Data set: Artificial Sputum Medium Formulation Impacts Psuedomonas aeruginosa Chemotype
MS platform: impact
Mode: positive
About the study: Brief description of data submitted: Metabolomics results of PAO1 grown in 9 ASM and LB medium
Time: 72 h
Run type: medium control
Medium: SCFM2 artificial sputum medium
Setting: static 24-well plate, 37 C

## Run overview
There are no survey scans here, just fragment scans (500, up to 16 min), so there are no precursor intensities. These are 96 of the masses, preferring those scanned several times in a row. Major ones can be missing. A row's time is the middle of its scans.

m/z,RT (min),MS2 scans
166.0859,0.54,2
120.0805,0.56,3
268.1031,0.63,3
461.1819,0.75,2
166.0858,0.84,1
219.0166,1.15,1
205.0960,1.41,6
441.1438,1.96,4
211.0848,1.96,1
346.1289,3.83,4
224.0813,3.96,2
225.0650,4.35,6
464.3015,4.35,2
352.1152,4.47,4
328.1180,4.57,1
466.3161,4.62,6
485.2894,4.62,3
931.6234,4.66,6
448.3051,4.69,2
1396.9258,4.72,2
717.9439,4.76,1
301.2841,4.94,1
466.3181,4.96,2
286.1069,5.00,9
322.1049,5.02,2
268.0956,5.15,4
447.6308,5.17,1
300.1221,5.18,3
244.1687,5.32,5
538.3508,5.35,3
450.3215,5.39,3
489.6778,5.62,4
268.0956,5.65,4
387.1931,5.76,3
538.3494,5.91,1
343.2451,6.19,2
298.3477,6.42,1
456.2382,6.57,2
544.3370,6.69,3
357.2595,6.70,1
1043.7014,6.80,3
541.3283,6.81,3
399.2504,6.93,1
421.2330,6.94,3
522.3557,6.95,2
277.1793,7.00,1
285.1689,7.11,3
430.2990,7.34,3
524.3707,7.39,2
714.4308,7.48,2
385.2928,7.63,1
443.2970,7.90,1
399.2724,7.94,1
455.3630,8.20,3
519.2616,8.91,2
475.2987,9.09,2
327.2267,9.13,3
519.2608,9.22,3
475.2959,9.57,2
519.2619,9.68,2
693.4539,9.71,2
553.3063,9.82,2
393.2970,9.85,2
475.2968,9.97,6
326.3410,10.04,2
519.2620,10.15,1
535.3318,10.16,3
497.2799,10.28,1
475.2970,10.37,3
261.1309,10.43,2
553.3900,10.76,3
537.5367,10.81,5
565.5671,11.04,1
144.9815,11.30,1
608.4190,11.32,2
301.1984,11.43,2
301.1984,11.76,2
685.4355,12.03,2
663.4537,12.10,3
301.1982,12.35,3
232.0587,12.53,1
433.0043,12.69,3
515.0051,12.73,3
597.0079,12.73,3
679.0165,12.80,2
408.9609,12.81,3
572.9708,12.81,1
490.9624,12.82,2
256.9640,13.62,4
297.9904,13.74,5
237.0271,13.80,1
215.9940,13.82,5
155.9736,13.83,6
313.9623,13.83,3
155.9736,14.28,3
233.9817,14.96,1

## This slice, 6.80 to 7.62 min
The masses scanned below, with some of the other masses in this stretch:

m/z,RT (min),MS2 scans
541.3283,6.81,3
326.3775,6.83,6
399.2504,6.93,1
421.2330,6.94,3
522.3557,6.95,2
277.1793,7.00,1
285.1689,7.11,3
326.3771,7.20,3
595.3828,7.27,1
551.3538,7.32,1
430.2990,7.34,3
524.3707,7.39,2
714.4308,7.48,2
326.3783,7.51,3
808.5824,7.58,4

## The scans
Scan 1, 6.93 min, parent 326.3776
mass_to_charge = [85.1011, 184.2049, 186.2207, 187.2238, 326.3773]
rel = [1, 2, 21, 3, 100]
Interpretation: Likely Didecyl-dimethylammonium, CCCCCCCCCC[N+](C)(C)CCCCCCCCCC or a close isomer (C22H48N, [M]+). Likely class: Organonitrogen compounds.
Peaks: 326.3773 precursor | 186.2207 C12H28N+ | 184.2049 C12H26N+

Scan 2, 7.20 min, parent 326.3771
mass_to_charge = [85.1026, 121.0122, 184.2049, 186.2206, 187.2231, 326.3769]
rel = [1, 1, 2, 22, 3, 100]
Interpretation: Likely Didecyl-dimethylammonium, CCCCCCCCCC[N+](C)(C)CCCCCCCCCC or a close isomer (C22H48N, [M]+). Likely class: Organonitrogen compounds.
Peaks: 326.3769 precursor | 186.2206 C12H28N+ | 184.2049 C12H26N+

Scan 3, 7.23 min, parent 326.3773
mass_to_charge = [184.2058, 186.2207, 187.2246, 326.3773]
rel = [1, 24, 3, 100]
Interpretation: Likely Didecyl-dimethylammonium, CCCCCCCCCC[N+](C)(C)CCCCCCCCCC or a close isomer (C22H48N, [M]+). Likely class: Organonitrogen compounds.
Peaks: 326.3773 precursor | 186.2207 C12H28N+ | 184.2058 C12H26N+

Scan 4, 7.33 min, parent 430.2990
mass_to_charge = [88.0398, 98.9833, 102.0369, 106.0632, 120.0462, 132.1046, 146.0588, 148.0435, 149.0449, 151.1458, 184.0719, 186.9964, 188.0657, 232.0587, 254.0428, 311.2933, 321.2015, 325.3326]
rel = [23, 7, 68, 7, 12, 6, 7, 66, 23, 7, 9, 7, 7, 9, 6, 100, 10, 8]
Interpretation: Candidate ion formulas, none certain: C23H44NO4S+, score 0.10.

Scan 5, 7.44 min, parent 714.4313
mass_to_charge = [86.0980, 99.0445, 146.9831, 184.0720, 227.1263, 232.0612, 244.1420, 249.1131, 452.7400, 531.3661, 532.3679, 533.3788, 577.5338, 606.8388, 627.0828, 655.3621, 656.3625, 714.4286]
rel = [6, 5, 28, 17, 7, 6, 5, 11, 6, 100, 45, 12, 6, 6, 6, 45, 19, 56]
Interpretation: Tentative composition C35H66NNaO10P+.
Peaks: 714.4286 precursor | 249.1131 C14H17O4+ | 232.0612 C12H10NO4+ | 146.9831 C4H4O4P+ | 99.0445 C5H7O2+

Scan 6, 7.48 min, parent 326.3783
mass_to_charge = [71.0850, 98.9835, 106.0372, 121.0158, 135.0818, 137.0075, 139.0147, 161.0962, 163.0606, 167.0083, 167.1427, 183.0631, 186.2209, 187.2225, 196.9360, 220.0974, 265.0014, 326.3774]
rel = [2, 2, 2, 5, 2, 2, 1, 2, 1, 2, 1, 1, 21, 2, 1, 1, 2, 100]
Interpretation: Tentatively Didecyl-dimethylammonium, CCCCCCCCCC[N+](C)(C)CCCCCCCCCC or a related isomer (C22H48N, [M]+). Likely class: Organonitrogen compounds.
Peaks: 326.3774 precursor | 186.2209 C12H28N+ | 71.0850 C5H11+

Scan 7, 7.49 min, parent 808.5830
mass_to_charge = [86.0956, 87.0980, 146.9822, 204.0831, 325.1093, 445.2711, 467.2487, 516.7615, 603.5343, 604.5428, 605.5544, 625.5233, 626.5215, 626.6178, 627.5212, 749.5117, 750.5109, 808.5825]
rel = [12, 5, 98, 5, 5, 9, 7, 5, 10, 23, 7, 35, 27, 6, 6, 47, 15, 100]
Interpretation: Composition C44H84NNaO8P+; not identified further.
Peaks: 808.5825 precursor | 750.5109 C41H76NaO8P+• | 749.5117 C41H75NaO8P+ loss of C3H9N | 204.0831 C6H15NNaO5+ | 146.9822 C2H5NaO4P+ | 86.0956 C5H12N+

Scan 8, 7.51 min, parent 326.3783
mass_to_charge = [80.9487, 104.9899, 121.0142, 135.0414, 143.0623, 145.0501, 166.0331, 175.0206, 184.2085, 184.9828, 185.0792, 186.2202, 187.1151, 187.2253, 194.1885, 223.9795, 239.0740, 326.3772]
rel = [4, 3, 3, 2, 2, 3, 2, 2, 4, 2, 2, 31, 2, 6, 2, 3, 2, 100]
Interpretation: Likely Didecyl-dimethylammonium, CCCCCCCCCC[N+](C)(C)CCCCCCCCCC or a close isomer (C22H48N, [M]+).
Chance of each structure for C22H48N [M]+: Didecyl-dimethylammonium, CCCCCCCCCC[N+](C)(C)CCCCCCCCCC: 34% | none of these: 66%
Peaks: 326.3772 precursor | 186.2202 C12H28N+

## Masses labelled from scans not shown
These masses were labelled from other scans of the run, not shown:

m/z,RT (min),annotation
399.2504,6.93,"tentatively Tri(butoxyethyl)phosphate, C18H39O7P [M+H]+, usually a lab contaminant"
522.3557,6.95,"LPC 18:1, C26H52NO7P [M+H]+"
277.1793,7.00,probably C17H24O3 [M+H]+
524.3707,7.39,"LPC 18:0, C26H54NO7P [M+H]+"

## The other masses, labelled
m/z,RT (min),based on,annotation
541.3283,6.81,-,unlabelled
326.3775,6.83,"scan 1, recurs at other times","likely Didecyl-dimethylammonium or an isomer, C22H48N [M]+, usually a lab contaminant (perhaps background, or a peak's tail)"
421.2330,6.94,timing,"probably [M+Na]+ of the molecule that gives 399.2504 (tentatively Tri(butoxyethyl)phosphate), usually a lab contaminant"
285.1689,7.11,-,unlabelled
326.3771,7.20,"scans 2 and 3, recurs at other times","likely Didecyl-dimethylammonium or an isomer, C22H48N [M]+, usually a lab contaminant (perhaps background, or a peak's tail)"
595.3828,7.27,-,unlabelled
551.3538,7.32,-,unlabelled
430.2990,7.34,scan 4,unlabelled
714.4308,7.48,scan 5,tentatively C35H66NNaO10P+
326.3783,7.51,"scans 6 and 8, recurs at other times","likely Didecyl-dimethylammonium or an isomer, C22H48N [M]+, usually a lab contaminant (perhaps background, or a peak's tail)"
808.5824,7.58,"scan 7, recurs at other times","C44H84NNaO8P+ (perhaps background, or a peak's tail)"

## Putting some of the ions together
- At 6.93 min, 2 masses probably come from one molecule, tentatively Tri(butoxyethyl)phosphate (C18H39O7P), usually a lab contaminant: 399.2504 [M+H]+ and 421.2330 [M+Na]+.